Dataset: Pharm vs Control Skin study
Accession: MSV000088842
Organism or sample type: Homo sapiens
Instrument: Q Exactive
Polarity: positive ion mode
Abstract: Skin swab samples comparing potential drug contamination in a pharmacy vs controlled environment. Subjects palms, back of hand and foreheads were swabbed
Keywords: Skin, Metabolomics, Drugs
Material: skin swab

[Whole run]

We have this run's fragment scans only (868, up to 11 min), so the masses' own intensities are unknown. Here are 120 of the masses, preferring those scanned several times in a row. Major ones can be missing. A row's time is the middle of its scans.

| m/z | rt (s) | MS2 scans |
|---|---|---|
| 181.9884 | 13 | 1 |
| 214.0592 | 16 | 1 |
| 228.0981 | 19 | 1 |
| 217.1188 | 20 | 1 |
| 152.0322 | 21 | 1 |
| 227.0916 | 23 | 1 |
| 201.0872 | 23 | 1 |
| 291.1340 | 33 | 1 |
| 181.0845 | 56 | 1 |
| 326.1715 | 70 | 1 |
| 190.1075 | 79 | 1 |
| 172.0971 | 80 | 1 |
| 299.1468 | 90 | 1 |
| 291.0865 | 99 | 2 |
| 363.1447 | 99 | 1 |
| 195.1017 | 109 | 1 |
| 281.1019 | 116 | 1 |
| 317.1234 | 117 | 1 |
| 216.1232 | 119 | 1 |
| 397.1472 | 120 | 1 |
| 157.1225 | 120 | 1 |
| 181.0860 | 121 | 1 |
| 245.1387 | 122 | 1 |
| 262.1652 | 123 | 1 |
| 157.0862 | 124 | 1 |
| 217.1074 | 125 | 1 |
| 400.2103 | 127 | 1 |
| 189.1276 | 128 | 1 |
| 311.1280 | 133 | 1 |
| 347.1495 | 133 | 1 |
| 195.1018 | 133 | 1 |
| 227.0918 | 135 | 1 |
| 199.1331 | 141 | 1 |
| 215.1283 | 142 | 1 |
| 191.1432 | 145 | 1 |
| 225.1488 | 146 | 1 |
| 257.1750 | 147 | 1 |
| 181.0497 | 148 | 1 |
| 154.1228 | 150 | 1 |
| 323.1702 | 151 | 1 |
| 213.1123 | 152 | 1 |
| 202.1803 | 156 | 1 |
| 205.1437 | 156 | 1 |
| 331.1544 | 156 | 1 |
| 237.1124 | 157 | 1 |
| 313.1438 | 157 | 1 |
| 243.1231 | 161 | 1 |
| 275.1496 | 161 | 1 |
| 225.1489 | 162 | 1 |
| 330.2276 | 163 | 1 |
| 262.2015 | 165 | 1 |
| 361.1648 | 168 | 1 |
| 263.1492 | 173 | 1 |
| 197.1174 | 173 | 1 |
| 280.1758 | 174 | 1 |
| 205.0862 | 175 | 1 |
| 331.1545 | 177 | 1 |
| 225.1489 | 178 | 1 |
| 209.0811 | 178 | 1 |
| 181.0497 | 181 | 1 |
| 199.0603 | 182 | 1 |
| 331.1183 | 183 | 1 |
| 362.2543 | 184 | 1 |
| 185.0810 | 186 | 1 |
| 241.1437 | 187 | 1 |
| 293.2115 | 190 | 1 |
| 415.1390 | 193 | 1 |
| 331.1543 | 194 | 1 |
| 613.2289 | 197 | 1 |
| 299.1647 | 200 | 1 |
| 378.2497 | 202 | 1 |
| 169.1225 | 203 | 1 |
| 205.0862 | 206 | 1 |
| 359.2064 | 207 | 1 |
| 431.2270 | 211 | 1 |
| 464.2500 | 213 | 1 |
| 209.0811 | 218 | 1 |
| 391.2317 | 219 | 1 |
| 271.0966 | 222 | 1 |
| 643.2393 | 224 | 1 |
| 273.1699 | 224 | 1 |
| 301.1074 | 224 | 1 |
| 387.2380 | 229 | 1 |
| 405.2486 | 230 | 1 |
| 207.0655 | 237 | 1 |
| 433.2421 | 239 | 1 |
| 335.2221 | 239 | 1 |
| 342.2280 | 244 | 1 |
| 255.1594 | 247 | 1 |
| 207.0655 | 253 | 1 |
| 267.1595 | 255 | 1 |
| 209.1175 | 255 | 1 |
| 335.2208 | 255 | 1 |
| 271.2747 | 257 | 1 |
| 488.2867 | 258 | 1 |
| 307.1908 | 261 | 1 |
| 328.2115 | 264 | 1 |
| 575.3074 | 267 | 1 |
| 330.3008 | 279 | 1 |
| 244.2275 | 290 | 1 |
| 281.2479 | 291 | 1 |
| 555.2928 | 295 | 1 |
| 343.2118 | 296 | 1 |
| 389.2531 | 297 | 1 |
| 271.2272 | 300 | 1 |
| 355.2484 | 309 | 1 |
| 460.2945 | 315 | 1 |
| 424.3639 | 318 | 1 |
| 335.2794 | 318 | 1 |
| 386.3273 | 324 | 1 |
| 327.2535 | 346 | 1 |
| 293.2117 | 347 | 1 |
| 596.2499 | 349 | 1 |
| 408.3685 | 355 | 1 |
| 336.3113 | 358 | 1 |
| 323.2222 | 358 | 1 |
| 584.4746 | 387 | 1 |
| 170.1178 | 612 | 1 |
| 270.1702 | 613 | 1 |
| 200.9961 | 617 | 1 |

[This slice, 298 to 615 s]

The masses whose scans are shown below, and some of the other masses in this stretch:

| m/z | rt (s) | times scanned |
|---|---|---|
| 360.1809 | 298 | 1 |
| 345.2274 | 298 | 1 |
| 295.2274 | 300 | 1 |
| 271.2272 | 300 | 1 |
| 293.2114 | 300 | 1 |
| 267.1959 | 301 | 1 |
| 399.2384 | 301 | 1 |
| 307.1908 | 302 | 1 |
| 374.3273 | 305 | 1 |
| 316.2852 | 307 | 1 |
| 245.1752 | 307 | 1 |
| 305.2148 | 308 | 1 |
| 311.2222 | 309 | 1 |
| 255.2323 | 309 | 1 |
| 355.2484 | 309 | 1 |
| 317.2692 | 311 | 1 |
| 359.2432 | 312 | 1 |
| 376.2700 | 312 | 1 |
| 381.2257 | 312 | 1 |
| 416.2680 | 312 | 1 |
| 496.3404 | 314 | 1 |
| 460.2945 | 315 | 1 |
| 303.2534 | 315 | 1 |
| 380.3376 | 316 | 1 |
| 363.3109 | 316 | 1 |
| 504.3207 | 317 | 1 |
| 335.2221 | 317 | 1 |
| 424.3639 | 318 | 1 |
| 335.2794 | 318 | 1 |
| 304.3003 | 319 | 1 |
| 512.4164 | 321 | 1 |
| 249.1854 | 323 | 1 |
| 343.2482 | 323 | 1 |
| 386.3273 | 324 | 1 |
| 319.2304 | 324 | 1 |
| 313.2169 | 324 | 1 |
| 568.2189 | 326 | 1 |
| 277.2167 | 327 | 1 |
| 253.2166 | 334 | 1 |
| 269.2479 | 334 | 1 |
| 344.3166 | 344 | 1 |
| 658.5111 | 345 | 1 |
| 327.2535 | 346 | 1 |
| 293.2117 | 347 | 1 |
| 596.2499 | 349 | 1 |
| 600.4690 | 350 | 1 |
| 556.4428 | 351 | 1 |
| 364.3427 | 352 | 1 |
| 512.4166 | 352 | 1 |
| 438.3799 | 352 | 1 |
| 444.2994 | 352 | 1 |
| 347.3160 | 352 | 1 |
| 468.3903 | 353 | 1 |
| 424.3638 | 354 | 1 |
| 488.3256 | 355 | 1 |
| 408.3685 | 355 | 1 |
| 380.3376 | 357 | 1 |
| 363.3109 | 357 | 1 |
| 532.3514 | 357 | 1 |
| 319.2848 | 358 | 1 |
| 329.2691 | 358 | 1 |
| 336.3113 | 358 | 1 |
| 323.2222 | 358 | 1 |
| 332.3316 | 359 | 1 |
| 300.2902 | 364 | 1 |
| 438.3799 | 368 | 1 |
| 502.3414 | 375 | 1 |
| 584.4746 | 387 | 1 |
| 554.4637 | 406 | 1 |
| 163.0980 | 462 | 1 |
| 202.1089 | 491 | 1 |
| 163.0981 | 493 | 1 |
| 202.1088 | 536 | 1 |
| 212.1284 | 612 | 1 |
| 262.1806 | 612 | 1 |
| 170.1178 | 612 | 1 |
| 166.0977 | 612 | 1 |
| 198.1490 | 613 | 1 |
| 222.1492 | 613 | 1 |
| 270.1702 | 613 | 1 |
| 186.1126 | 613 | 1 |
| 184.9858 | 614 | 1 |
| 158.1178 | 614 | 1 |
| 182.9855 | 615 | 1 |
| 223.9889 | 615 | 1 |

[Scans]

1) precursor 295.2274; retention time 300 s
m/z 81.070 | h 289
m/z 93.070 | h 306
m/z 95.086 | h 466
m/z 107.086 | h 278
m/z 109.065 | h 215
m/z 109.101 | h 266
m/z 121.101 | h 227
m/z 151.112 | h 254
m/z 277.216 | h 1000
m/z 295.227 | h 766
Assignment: Composition C18H31O3+; not identified further.
Peak assignments: 81.070 C6H9+; 93.070 C7H9+; 95.086 C7H11+; 107.086 C8H11+ (C10H20O3 lost); 109.065 C7H9O+ (C11H22O2 lost); 109.101 C8H13+ (C10H18O3 lost); 121.101 C9H13+ (C9H18O3 lost); 151.112 C10H15O+ (C8H16O2 lost); 277.216 C18H29O2+ (H2O lost); 295.227 precursor

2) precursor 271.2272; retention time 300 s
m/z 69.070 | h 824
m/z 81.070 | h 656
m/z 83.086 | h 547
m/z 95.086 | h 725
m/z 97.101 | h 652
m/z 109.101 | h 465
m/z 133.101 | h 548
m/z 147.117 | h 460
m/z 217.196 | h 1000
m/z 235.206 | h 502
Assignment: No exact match. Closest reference: Nephrosteranic acid, CCCCCCCCCCCC1OC(=O)C(C)C1C(=O)O ([M+H]+ 299.2217), shifted by -27.9949 (-CO). Ion C16H31O3+, neutral C16H30O3. The scaffold is a hypothesis.
Peak assignments: 69.070 C5H9+; 81.070 C6H9+ (C10H22O3 lost); 83.086 C6H11+ (C10H20O3 lost); 95.086 C7H11+ (C9H20O3 lost); 97.101 C7H13+ (C9H18O3 lost); 109.101 C8H13+ (C8H18O3 lost); 133.101 C10H13+; 147.117 C11H15+; 217.196 C16H25+ (3 H2O lost); 235.206 C16H27O+ (2 H2O lost)

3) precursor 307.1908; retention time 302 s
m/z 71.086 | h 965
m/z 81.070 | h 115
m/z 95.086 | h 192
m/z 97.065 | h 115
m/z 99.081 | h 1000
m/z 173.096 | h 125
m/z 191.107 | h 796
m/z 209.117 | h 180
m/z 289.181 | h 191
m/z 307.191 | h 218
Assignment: Composition C18H27O4+; not identified further.
Peak assignments: 71.086 C5H11+; 81.070 C6H9+; 95.086 C7H11+; 97.065 C6H9O+; 99.081 C6H11O+; 173.096 C12H13O+ (C6H14O3 lost); 191.107 C12H15O2+ (C6H12O2 lost); 209.117 C12H17O3+ (C6H10O lost); 289.181 C18H25O3+ (H2O lost); 307.191 precursor

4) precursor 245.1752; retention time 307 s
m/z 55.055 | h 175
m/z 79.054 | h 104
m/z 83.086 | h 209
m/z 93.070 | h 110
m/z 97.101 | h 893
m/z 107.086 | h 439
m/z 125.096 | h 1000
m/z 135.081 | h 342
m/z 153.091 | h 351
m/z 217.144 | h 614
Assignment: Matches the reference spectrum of Diethyl azelate. Formula C13H24O4, ion [M+H]+, structure CCOC(=O)CCCCCCCC(=O)OCC.
Peak assignments: 83.086 C6H11+ (C7H14O4 lost); 93.070 C7H9+; 97.101 C7H13+ (C6H12O4 lost); 107.086 C8H11+; 125.096 C8H13O+ (C5H12O3 lost); 217.144 C11H21O4+ (C2H4 lost)

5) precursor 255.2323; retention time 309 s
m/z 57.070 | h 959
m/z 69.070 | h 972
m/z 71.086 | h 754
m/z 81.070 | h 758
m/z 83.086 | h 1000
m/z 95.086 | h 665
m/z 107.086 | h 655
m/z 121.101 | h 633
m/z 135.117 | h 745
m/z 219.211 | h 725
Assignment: Composition C16H31O2+; not identified further.
Peak assignments: 57.070 C4H9+ (C12H22O2 lost); 69.070 C5H9+ (C11H22O2 lost); 71.086 C5H11+ (C11H20O2 lost); 81.070 C6H9+ (C10H22O2 lost); 83.086 C6H11+ (C10H20O2 lost); 95.086 C7H11+ (C9H20O2 lost); 107.086 C8H11+; 121.101 C9H13+; 135.117 C10H15+; 219.211 C16H27+ (2 H2O lost)

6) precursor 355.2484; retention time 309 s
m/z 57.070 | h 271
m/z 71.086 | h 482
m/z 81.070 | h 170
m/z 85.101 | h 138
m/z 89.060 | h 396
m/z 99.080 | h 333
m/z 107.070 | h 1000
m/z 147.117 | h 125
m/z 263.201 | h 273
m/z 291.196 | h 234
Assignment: Likely formula C20H34O5 ([M+H]+, ion C20H35O5+).
Peak assignments: 57.070 C4H9+; 71.086 C5H11+; 81.070 C6H9+; 85.101 C6H13+; 99.080 C6H11O+; 107.070 C4H11O3+; 147.117 C11H15+; 263.201 C17H27O2+ (C3H8O3 lost); 291.196 C18H27O3+

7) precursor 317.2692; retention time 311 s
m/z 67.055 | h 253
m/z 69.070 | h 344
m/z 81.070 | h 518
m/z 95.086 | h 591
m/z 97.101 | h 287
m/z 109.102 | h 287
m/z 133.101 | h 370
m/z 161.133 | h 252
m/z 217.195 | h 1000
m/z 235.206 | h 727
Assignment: Likely formula C18H36O4 ([M+H]+, ion C18H37O4+).
Peak assignments: 67.055 C5H7+; 69.070 C5H9+; 81.070 C6H9+; 95.086 C7H11+; 97.101 C7H13+; 109.102 C8H13+; 133.101 C10H13+; 161.133 C12H17+; 217.195 C16H25+; 235.206 C16H27O+

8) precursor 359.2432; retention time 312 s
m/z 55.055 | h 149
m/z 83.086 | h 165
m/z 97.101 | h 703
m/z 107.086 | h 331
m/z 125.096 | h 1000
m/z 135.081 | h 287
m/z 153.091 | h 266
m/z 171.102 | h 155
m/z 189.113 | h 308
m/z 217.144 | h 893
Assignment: Likely formula C19H34O6 ([M+H]+, ion C19H35O6+). Likely class: Fatty Acyls.
Peak assignments: 55.055 C4H7+; 83.086 C6H11+; 97.101 C7H13+; 107.086 C8H11+; 125.096 C8H13O+; 135.081 C9H11O+; 153.091 C9H13O2+; 171.102 C9H15O3+ (C10H20O3 lost); 189.113 C9H17O4+ (C10H18O2 lost); 217.144 C11H21O4+ (C8H14O2 lost)
Chance of each structure for C19H34O6 [M+H]+: CCOC(=O)CCCCCCCC(=O)OCCCCCCCC(=O)O (in silico) 15%; CCOC(=O)CCCCCCCOC(=O)CCCCCCCC(=O)O (in silico) 4%; other 81%

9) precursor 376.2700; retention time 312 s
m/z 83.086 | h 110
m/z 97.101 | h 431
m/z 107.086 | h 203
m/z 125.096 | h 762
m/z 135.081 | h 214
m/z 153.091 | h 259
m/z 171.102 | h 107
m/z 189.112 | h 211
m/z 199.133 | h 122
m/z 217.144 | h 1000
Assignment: Comes out with scan 8, and the two masses fit one molecule, C19H34O6, as [M+H]+ there and [M+NH4]+ here. The ion is then C19H38NO6+.
Peak assignments: 83.086 C6H11+; 97.101 C7H13+; 107.086 C8H11+; 125.096 C8H13O+; 135.081 C9H11O+; 153.091 C9H13O2+; 171.102 C9H15O3+; 189.112 C9H17O4+ (C10H21NO2 lost); 199.133 C11H19O3+ (C8H19NO3 lost); 217.144 C11H21O4+ (C8H17NO2 lost)
Chance of each structure for C19H34O6 [M+NH4]+: CCOC(=O)CCCCCCCC(=O)OCCCCCCCC(=O)O (in silico) 17%; CCOC(=O)CCCCCCCOC(=O)CCCCCCCC(=O)O (in silico) 3%; other 80%

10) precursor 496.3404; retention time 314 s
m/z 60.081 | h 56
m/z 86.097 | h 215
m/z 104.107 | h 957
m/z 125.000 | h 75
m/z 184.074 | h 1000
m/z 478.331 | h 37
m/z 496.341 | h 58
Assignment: [M+H]+ of LPC 16:0, C24H50NO7P (rule-based lipid annotation).
Peak assignments: 60.081 C3H10N+; 86.097 C5H12N+; 104.107 C5H14NO+; 125.000 C2H6O4P+; 184.074 C5H15NO4P+; 496.341 precursor

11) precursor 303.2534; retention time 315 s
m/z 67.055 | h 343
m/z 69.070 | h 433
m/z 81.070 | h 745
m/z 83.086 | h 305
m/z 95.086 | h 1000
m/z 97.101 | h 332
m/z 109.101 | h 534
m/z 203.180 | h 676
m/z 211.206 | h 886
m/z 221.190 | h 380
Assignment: Likely formula C17H34O4 ([M+H]+, ion C17H35O4+).
Peak assignments: 67.055 C5H7+; 69.070 C5H9+; 81.070 C6H9+; 83.086 C6H11+; 95.086 C7H11+; 97.101 C7H13+; 109.101 C8H13+; 203.180 C15H23+; 211.206 C14H27O+ (C3H8O3 lost); 221.190 C15H25O+

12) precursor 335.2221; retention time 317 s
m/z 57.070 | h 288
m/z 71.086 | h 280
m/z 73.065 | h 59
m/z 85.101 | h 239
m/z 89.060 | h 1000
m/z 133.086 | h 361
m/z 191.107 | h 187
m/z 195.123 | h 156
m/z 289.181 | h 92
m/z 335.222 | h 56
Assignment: Likely formula C20H30O4 ([M+H]+, ion C20H31O4+).
Peak assignments: 57.070 C4H9+; 71.086 C5H11+; 73.065 C4H9O+; 85.101 C6H13+; 191.107 C12H15O2+ (C8H16O2 lost); 289.181 C18H25O3+ (C2H6O lost); 335.222 precursor

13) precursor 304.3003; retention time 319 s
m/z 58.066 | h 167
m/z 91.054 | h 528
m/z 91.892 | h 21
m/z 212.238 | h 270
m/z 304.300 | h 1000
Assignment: Composition C21H38N+; not identified further.
Peak assignments: 58.066 C3H8N+; 91.054 C7H7+; 212.238 C14H30N+ (C7H8 lost); 304.300 precursor

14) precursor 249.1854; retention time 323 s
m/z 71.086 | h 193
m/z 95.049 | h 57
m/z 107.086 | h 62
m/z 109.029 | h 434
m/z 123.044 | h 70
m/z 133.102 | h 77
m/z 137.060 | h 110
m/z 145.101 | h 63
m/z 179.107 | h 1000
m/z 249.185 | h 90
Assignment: Composition C16H25O2+; not identified further.
Peak assignments: 71.086 C5H11+ (C11H14O2 lost); 95.049 C6H7O+ (C10H18O lost); 107.086 C8H11+ (C8H14O2 lost); 109.029 C6H5O2+ (C10H20 lost); 123.044 C7H7O2+ (C9H18 lost); 133.102 C10H13+ (C6H12O2 lost); 137.060 C8H9O2+ (C8H16 lost); 145.101 C11H13+ (C5H12O2 lost); 179.107 C11H15O2+ (C5H10 lost); 249.185 precursor

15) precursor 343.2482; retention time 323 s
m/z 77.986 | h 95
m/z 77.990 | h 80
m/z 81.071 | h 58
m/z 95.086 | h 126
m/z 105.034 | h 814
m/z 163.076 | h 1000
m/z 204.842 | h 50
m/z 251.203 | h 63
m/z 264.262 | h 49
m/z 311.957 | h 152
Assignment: Tentative composition C19H35O5+. This scan alone may not settle the call.
Peak assignments: 81.071 C6H9+; 95.086 C7H11+; 105.034 C7H5O+; 163.076 C10H11O2+

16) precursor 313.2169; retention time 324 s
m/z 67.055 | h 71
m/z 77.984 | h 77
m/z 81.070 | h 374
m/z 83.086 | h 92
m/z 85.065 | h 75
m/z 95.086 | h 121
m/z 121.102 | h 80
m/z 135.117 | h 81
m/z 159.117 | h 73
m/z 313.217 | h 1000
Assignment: Composition C21H29O2+; not identified further.
Peak assignments: 67.055 C5H7+; 81.070 C6H9+; 83.086 C6H11+; 85.065 C5H9O+; 95.086 C7H11+; 121.102 C9H13+ (C12H16O2 lost); 135.117 C10H15+ (C11H14O2 lost); 159.117 C12H15+ (C9H14O2 lost); 313.217 precursor

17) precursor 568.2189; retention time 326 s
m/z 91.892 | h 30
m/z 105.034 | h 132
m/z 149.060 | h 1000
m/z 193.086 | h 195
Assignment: Likely formula C30H30O10 ([M+NH4]+, ion C30H34NO10+).
Peak assignments: 105.034 C7H5O+; 149.060 C9H9O2+; 193.086 C11H13O3+
Chance of each structure for C30H30O10 [M+NH4]+: O=C(OCCOCCOC(=O)c1ccccc1C(=O)OCCOCCOC(=O)c1ccccc1)c1ccccc1 (in silico) 19%; other 81%

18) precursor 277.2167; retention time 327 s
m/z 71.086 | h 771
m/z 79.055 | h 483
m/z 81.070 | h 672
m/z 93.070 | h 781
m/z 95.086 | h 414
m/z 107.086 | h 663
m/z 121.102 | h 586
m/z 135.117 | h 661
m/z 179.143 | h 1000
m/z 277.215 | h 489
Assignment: Composition C18H29O2+; not identified further.
Peak assignments: 71.086 C5H11+; 79.055 C6H7+ (C12H22O2 lost); 81.070 C6H9+ (C12H20O2 lost); 93.070 C7H9+ (C11H20O2 lost); 95.086 C7H11+ (C11H18O2 lost); 107.086 C8H11+ (C10H18O2 lost); 121.102 C9H13+ (C9H16O2 lost); 135.117 C10H15+ (C8H14O2 lost); 179.143 C12H19O+ (C6H10O lost); 277.215 precursor

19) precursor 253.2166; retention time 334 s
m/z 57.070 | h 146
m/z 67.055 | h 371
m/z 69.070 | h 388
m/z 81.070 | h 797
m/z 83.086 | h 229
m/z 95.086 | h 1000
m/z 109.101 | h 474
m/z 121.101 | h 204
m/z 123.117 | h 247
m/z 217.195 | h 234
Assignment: Composition C16H29O2+; not identified further.
Peak assignments: 57.070 C4H9+ (C12H20O2 lost); 67.055 C5H7+ (C11H22O2 lost); 69.070 C5H9+ (C11H20O2 lost); 81.070 C6H9+ (C10H20O2 lost); 83.086 C6H11+ (C10H18O2 lost); 95.086 C7H11+ (C9H18O2 lost); 109.101 C8H13+ (C8H16O2 lost); 121.101 C9H13+ (C7H16O2 lost); 123.117 C9H15+ (C7H14O2 lost); 217.195 C16H25+ (2 H2O lost)

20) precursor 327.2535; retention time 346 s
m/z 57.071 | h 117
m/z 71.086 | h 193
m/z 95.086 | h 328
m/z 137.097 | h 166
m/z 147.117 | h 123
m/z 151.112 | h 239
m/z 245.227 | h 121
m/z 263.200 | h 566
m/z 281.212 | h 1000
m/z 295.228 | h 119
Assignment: Likely formula C19H34O4 ([M+H]+, ion C19H35O4+).
Peak assignments: 57.071 C4H9+; 71.086 C5H11+; 95.086 C7H11+; 137.097 C9H13O+ (C10H22O3 lost); 147.117 C11H15+; 151.112 C10H15O+ (C9H20O3 lost); 245.227 C18H29+; 263.200 C17H27O2+; 281.212 C17H29O3+ (C2H6O lost)

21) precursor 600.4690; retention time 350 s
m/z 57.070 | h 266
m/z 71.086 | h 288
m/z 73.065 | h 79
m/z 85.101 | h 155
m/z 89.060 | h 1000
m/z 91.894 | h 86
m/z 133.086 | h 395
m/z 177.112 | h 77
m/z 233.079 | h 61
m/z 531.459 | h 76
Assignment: [M+NH4]+, C30H62O10, O(CCOCCOCCOCCCCCCCCCCCC)CCOCCOCCOCCOCCOCCO, Polidocanol [level 2] Chain isomers are possible.
Peak assignments: 57.070 C4H9+; 71.086 C5H11+; 73.065 C4H9O+; 85.101 C6H13+; 89.060 C4H9O2+; 133.086 C6H13O3+; 177.112 C8H17O4+

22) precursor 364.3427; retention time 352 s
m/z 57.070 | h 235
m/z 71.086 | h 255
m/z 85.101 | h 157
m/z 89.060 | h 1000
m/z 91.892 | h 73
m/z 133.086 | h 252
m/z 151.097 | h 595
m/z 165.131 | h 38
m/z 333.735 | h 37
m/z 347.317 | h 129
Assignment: Tentatively 2-[2-(2-tetradecoxyethoxy)ethoxy]ethanol, CCCCCCCCCCCCCCOCCOCCOCCO or a related isomer (C20H42O4, [M+NH4]+).
Peak assignments: 57.070 C4H9+; 71.086 C5H11+; 85.101 C6H13+; 151.097 C6H15O4+; 347.317 C20H43O4+ (NH3 lost)
Chance of each structure for C20H42O4 [M+NH4]+: 2-[2-(2-tetradecoxyethoxy)ethoxy]ethanol, CCCCCCCCCCCCCCOCCOCCOCCO 39%; other 61%

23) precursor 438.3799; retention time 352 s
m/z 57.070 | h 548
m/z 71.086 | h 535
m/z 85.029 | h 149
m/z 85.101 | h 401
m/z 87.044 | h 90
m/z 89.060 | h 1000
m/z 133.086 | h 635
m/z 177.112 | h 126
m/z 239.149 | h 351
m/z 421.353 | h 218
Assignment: Likely formula C23H48O6 ([M+NH4]+, ion C23H52NO6+).
Peak assignments: 57.070 C4H9+; 71.086 C5H11+; 85.029 C4H5O2+; 85.101 C6H13+; 87.044 C4H7O2+; 239.149 C10H23O6+ (C13H29N lost); 421.353 C23H49O6+ (NH3 lost)

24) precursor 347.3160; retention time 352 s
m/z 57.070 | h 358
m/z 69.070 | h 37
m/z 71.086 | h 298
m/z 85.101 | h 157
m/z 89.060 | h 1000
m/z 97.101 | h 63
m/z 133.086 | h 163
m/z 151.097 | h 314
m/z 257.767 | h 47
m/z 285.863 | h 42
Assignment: Comes out with scan 22, and together they fit one molecule, C20H42O4, as [M+NH4]+ there and [M+H]+ here. That would make the ion C20H43O4+.
Peak assignments: 57.070 C4H9+; 71.086 C5H11+; 85.101 C6H13+; 97.101 C7H13+; 151.097 C6H15O4+ (C14H28 lost)

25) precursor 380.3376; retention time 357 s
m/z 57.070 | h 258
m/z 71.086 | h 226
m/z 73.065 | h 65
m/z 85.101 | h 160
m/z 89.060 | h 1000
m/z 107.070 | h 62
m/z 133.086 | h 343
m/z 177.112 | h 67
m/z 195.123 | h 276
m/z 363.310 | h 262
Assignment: Likely 3,6,9,12-Tetraoxatetracosan-1-ol, CCCCCCCCCCCCOCCOCCOCCOCCO or a close isomer (C20H42O5, [M+NH4]+). Likely class: Organooxygen compounds.
Peak assignments: 57.070 C4H9+; 71.086 C5H11+; 73.065 C4H9O+; 85.101 C6H13+; 107.070 C4H11O3+; 195.123 C8H19O5+ (C12H27N lost); 363.310 C20H43O5+ (NH3 lost)

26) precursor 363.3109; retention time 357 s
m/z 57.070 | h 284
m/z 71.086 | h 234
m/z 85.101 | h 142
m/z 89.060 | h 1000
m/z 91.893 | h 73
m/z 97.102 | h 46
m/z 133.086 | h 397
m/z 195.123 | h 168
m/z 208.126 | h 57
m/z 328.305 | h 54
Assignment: Comes out with scan 25, and together they fit one molecule, C20H42O5, as [M+NH4]+ there and [M+H]+ here. Level 3: C20H42O5 | [M+H]+ | 3,6,9,12-Tetraoxatetracosan-1-ol or isomer | C(C)CCCCCCCCCCOCCOCCOCCOCCO Chain isomers are possible.
Peak assignments: 57.070 C4H9+; 71.086 C5H11+; 85.101 C6H13+; 97.102 C7H13+; 195.123 C8H19O5+ (C12H24 lost)

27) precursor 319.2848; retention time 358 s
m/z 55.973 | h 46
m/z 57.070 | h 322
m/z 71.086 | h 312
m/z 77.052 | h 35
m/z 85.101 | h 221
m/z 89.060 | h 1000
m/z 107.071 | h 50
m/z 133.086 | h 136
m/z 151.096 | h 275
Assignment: Triethylene Glycol Monododecyl Ether, C18H38O4, [M+H]+, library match (level 2). SMILES OCCOCCOCCOCCCCCCCCCCCC Branching and double-bond position are not determined by this spectrum.
Peak assignments: 57.070 C4H9+; 71.086 C5H11+; 85.101 C6H13+; 107.071 C4H11O3+; 151.096 C6H15O4+ (C12H24 lost)

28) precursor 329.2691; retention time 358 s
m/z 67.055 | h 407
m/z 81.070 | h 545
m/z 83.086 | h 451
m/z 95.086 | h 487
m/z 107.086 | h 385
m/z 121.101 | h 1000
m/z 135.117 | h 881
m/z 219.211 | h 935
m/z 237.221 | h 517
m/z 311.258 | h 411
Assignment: Likely formula C19H36O4 ([M+H]+, ion C19H37O4+).
Peak assignments: 67.055 C5H7+; 81.070 C6H9+; 83.086 C6H11+; 95.086 C7H11+; 107.086 C8H11+; 121.101 C9H13+; 135.117 C10H15+; 219.211 C16H27+; 237.221 C16H29O+ (C3H8O3 lost); 311.258 C19H35O3+ (H2O lost)

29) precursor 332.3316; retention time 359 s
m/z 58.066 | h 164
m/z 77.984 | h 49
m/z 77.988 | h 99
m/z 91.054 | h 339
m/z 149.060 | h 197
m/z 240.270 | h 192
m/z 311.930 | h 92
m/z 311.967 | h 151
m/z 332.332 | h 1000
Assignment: Benzyl-dimethyl-tetradecylammonium, CCCCCCCCCCCCCC[N+](C)(C)Cc1ccccc1 or a close isomer (C23H42N, [M]+). Likely class: Benzene and substituted derivatives.
Peak assignments: 58.066 C3H8N+; 91.054 C7H7+; 240.270 C16H34N+ (C7H8 lost); 332.332 precursor

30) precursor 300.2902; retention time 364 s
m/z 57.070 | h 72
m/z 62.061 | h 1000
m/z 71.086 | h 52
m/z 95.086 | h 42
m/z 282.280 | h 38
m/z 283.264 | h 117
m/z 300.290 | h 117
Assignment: C18H37NO2, seen as [M+H]+. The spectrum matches Palmitoylethanolamide, CCCCCCCCCCCCCCCC(=O)NCCO (MSI level 2). In shorthand, NAE 16:0. Chain isomers are possible.
Peak assignments: 57.070 C4H9+; 62.061 C2H8NO+; 71.086 C5H11+; 95.086 C7H11+; 282.280 C18H36NO+ (H2O lost); 283.264 C18H35O2+ (NH3 lost); 300.290 precursor

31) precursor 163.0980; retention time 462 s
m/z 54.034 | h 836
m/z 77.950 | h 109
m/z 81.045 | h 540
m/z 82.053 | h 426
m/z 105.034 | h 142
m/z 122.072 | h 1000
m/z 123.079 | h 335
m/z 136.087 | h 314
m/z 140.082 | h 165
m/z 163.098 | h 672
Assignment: Composition C8H11N4+; not identified further.
Peak assignments: 54.034 C3H4N+ (C5H7N3 lost); 81.045 C4H5N2+ (C4H6N2 lost); 122.072 C6H8N3+ (C2H3N lost); 136.087 C7H10N3+ (HCN lost); 163.098 precursor

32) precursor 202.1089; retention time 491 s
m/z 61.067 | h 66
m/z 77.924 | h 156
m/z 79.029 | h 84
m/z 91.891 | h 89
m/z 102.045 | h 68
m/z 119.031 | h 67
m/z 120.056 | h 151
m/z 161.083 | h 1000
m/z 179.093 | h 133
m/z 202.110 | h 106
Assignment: Composition C10H12N5+; not identified further.
Peak assignments: 79.029 C4H3N2+ (C6H9N3 lost); 120.056 C6H6N3+ (C4H6N2 lost); 161.083 C8H9N4+ (C2H3N lost); 202.110 precursor

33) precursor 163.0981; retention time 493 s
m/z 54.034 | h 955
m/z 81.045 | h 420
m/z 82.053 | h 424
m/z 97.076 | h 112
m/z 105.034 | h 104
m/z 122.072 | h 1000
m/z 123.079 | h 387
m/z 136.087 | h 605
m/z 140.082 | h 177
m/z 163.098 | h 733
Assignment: Composition C8H11N4+; not identified further.
Peak assignments: 54.034 C3H4N+ (C5H7N3 lost); 81.045 C4H5N2+ (C4H6N2 lost); 97.076 C5H9N2+ (C3H2N2 lost); 122.072 C6H8N3+ (C2H3N lost); 136.087 C7H10N3+ (HCN lost); 163.098 precursor

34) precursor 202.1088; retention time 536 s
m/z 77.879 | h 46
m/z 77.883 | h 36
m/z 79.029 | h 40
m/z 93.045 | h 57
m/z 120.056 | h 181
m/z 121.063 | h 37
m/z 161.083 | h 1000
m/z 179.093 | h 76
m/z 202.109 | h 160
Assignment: Composition C10H12N5+; not identified further.
Peak assignments: 79.029 C4H3N2+ (C6H9N3 lost); 93.045 C5H5N2+ (C5H7N3 lost); 120.056 C6H6N3+ (C4H6N2 lost); 161.083 C8H9N4+ (C2H3N lost); 202.109 precursor

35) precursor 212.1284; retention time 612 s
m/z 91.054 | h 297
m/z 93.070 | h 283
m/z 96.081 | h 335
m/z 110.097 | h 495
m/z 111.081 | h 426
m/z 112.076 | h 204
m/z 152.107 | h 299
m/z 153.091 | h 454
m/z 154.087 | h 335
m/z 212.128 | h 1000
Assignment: Composition C11H18NO3+; not identified further.
Peak assignments: 91.054 C7H7+ (C4H11NO3 lost); 93.070 C7H9+ (C4H9NO3 lost); 96.081 C6H10N+ (C5H8O3 lost); 110.097 C7H12N+ (C4H6O3 lost); 111.081 C7H11O+ (C4H7NO2 lost); 112.076 C6H10NO+ (C5H8O2 lost); 152.107 C9H14NO+ (C2H4O2 lost); 153.091 C9H13O2+ (C2H5NO lost); 154.087 C8H12NO2+ (C3H6O lost); 212.128 precursor

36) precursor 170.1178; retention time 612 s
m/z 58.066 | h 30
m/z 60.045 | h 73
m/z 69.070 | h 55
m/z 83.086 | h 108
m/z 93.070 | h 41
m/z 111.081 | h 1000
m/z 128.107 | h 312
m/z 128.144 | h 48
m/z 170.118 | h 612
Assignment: Composition C9H16NO2+; not identified further.
Peak assignments: 60.045 C2H6NO+ (C7H10O lost); 69.070 C5H9+ (C4H7NO2 lost); 83.086 C6H11+ (C3H5NO2 lost); 93.070 C7H9+ (C2H7NO2 lost); 111.081 C7H11O+ (C2H5NO lost); 128.107 C7H14NO+ (C2H2O lost); 170.118 precursor

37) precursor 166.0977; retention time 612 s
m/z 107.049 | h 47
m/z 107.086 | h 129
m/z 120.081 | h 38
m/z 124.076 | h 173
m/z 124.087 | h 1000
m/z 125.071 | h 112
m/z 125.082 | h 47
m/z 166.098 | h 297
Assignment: Composition C8H12N3O+; not identified further.
Peak assignments: 107.049 C7H7O+ (CH5N3 lost); 124.076 C7H10NO+ (CH2N2 lost); 124.087 C6H10N3+ (C2H2O lost); 125.071 C6H9N2O+ (C2H3N lost); 166.098 precursor

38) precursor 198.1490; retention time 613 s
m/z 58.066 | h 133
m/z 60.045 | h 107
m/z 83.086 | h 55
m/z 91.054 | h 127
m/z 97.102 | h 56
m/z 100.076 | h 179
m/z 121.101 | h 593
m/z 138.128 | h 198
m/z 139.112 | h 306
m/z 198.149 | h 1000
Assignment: Composition C11H20NO2+; not identified further.
Peak assignments: 58.066 C3H8N+ (C8H12O2 lost); 60.045 C2H6NO+ (C9H14O lost); 83.086 C6H11+ (C5H9NO2 lost); 91.054 C7H7+; 97.102 C7H13+ (C4H7NO2 lost); 100.076 C5H10NO+ (C6H10O lost); 121.101 C9H13+ (C2H7NO2 lost); 138.128 C9H16N+ (C2H4O2 lost); 139.112 C9H15O+ (C2H5NO lost); 198.149 precursor
Chance of each structure for C11H19NO2 [M+H]+: 1-acetyl-2,2,6,6-tetramethylpiperidin-4-one, CC(=O)N1C(C)(C)CC(=O)CC1(C)C 16%; N-[2-(4-oxocyclohexyl)propan-2-yl]acetamide, CC(=O)NC(C)(C)C1CCC(=O)CC1 4%; other 80%

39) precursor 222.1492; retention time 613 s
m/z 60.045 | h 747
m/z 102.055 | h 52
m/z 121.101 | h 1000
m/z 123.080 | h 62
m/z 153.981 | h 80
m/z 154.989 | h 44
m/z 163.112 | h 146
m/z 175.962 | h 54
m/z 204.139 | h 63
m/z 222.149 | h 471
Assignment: Composition C13H20NO2+; not identified further.
Peak assignments: 60.045 C2H6NO+ (C11H14O lost); 102.055 C4H8NO2+ (C9H12 lost); 121.101 C9H13+ (C4H7NO2 lost); 163.112 C11H15O+ (C2H5NO lost); 204.139 C13H18NO+ (H2O lost); 222.149 precursor

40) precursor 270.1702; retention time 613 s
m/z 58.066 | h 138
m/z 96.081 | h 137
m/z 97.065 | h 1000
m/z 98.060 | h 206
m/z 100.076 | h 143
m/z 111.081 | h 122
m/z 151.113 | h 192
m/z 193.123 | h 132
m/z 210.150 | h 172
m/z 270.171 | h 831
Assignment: Composition C14H24NO4+; not identified further.
Peak assignments: 58.066 C3H8N+; 96.081 C6H10N+ (C8H14O4 lost); 97.065 C6H9O+ (C8H15NO3 lost); 98.060 C5H8NO+ (C9H16O3 lost); 100.076 C5H10NO+ (C9H14O3 lost); 111.081 C7H11O+ (C7H13NO3 lost); 151.113 C10H15O+ (C4H9NO3 lost); 193.123 C12H17O2+ (C2H7NO2 lost); 210.150 C12H20NO2+ (C2H4O2 lost); 270.171 precursor

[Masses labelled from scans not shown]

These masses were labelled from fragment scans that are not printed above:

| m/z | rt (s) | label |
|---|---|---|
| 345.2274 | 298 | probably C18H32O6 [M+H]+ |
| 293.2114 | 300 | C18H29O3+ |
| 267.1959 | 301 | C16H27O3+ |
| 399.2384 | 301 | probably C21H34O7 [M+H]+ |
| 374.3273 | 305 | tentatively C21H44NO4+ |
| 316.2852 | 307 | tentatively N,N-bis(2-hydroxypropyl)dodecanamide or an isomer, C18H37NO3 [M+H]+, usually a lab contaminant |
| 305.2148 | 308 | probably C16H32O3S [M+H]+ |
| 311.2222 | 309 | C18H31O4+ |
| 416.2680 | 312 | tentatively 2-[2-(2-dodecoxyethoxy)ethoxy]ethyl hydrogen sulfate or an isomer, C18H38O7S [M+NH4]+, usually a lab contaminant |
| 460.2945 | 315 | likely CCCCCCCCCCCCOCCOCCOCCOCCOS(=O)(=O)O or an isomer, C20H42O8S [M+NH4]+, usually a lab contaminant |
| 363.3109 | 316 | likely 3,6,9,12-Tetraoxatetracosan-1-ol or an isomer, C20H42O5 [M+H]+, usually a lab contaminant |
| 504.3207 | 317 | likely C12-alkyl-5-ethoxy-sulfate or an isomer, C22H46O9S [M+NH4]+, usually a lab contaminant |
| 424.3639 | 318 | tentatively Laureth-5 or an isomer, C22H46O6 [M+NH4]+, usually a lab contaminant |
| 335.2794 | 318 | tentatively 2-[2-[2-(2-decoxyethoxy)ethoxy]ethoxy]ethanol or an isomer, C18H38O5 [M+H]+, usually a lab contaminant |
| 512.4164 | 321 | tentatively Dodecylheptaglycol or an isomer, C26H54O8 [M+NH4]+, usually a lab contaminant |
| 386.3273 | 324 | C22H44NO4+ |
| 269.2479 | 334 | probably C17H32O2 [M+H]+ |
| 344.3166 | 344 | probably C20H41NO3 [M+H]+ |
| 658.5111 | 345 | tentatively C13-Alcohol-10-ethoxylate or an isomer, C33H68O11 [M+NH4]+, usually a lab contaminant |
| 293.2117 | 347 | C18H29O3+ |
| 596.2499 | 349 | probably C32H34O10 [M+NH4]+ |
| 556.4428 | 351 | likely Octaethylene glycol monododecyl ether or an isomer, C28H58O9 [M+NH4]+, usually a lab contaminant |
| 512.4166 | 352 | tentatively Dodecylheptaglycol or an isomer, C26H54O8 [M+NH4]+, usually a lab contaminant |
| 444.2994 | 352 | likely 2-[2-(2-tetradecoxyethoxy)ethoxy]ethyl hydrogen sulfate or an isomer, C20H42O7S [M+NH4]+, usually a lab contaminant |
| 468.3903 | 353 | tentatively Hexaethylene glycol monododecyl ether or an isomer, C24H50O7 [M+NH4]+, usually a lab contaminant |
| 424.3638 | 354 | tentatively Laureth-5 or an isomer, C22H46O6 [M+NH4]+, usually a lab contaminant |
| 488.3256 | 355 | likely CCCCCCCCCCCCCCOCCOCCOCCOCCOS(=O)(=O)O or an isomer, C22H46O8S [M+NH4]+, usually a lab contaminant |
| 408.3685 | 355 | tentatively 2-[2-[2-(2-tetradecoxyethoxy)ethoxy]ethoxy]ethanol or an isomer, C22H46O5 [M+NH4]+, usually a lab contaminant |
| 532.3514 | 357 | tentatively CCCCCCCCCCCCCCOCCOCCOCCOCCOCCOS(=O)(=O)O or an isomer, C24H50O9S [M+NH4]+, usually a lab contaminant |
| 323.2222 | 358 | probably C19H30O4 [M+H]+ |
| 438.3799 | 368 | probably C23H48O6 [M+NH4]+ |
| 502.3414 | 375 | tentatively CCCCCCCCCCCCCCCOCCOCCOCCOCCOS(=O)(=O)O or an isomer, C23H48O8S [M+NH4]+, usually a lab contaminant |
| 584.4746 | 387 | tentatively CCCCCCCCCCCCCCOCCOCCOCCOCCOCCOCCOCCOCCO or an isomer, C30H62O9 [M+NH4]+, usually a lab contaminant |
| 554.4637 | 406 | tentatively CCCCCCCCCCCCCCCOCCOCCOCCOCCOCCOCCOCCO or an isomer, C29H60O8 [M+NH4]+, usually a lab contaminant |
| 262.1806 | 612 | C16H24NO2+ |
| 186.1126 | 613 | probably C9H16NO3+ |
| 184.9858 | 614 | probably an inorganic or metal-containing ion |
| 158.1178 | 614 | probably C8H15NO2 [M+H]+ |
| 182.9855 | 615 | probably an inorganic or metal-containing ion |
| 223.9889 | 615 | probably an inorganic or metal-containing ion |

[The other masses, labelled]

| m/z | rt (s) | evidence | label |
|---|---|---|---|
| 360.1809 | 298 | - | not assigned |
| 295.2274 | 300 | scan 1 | C18H31O3+ |
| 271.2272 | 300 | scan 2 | probably C16H30O3 [M+H]+ |
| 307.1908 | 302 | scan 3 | C18H27O4+ |
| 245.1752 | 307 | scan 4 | putatively Diethyl azelate, C13H24O4 [M+H]+, usually a lab contaminant |
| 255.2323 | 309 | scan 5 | C16H31O2+ |
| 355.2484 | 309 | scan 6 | probably C20H34O5 [M+H]+ |
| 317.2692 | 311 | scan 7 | probably C18H36O4 [M+H]+ |
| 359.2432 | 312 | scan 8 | probably C19H34O6 [M+H]+ |
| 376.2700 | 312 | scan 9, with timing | probably [M+NH4]+ of the molecule that gives 359.2432 (C19H34O6) |
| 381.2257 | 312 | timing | probably [M+Na]+ of the molecule that gives 359.2432 (C19H34O6) |
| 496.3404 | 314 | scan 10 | LPC 16:0, C24H50NO7P [M+H]+ |
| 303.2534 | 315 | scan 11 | probably C17H34O4 [M+H]+ |
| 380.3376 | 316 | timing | probably [M+NH4]+ of the molecule that gives 363.3109 (likely 3,6,9,12-Tetraoxatetracosan-1-ol or an isomer), usually a lab contaminant |
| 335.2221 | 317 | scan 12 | probably C20H30O4 [M+H]+ |
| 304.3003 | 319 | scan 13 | C21H38N+ |
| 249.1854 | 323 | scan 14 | C16H25O2+ |
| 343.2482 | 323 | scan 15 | tentatively C19H35O5+ |
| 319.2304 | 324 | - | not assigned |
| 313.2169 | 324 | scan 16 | C21H29O2+ |
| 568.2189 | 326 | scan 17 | probably C30H30O10 [M+NH4]+ |
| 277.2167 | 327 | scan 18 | C18H29O2+ |
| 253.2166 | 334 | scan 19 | C16H29O2+ |
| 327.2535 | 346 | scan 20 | probably C19H34O4 [M+H]+ |
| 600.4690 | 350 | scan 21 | putatively Polidocanol or an isomer, C30H62O10 [M+NH4]+, usually a lab contaminant |
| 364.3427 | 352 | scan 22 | tentatively 2-[2-(2-tetradecoxyethoxy)ethoxy]ethanol or an isomer, C20H42O4 [M+NH4]+, usually a lab contaminant |
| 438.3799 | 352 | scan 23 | probably C23H48O6 [M+NH4]+ |
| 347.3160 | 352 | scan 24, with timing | probably [M+H]+ of the molecule that gives 364.3427 (tentatively 2-[2-(2-tetradecoxyethoxy)ethoxy]ethanol or an isomer), usually a lab contaminant |
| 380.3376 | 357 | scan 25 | likely 3,6,9,12-Tetraoxatetracosan-1-ol or an isomer, C20H42O5 [M+NH4]+, usually a lab contaminant |
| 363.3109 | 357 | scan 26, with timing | probably [M+H]+ of the molecule that gives 380.3376 (likely 3,6,9,12-Tetraoxatetracosan-1-ol or an isomer), usually a lab contaminant |
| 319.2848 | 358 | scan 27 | putatively Triethylene Glycol Monododecyl Ether or an isomer, C18H38O4 [M+H]+, usually a lab contaminant |
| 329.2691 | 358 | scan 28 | probably C19H36O4 [M+H]+ |
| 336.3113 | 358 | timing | probably [M+NH4]+ of the molecule that gives 319.2848 (putatively Triethylene Glycol Monododecyl Ether or an isomer), usually a lab contaminant |
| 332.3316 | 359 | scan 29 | Benzyl-dimethyl-tetradecylammonium or an isomer, C23H42N [M]+, usually a lab contaminant |
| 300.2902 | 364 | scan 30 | putatively Palmitoylethanolamide or an isomer, C18H37NO2 [M+H]+ |
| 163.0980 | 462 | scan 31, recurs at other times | C8H11N4+ (perhaps background, or a peak's tail) |
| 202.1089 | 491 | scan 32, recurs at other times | C10H12N5+ (perhaps background, or a peak's tail) |
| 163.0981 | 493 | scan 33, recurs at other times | C8H11N4+ (perhaps background, or a peak's tail) |
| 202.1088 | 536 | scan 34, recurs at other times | C10H12N5+ (perhaps background, or a peak's tail) |
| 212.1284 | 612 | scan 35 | C11H18NO3+ |
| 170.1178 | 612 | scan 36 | C9H16NO2+ |
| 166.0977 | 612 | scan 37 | C8H12N3O+ |
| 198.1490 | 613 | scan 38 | C11H20NO2+ |
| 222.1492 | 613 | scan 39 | C13H20NO2+ |
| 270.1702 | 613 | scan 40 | C14H24NO4+ |

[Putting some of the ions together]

- At 312 s, 3 masses probably come from one molecule, C19H34O6: 359.2432 [M+H]+, 381.2257 [M+Na]+ and 376.2700 [M+NH4]+.
- At 316 s, 2 masses probably come from one molecule, likely 3,6,9,12-Tetraoxatetracosan-1-ol or an isomer (C20H42O5), usually a lab contaminant: 363.3109 [M+H]+ and 380.3376 [M+NH4]+.
- At 352 s, 2 masses probably come from one molecule, tentatively 2-[2-(2-tetradecoxyethoxy)ethoxy]ethanol or an isomer (C20H42O4), usually a lab contaminant: 364.3427 [M+NH4]+ and 347.3160 [M+H]+.
- At 357 s, 2 masses probably come from one molecule, likely 3,6,9,12-Tetraoxatetracosan-1-ol or an isomer (C20H42O5), usually a lab contaminant: 380.3376 [M+NH4]+ and 363.3109 [M+H]+.
- At 358 s, 2 masses probably come from one molecule, putatively Triethylene Glycol Monododecyl Ether or an isomer (C18H38O4), usually a lab contaminant: 319.2848 [M+H]+ and 336.3113 [M+NH4]+.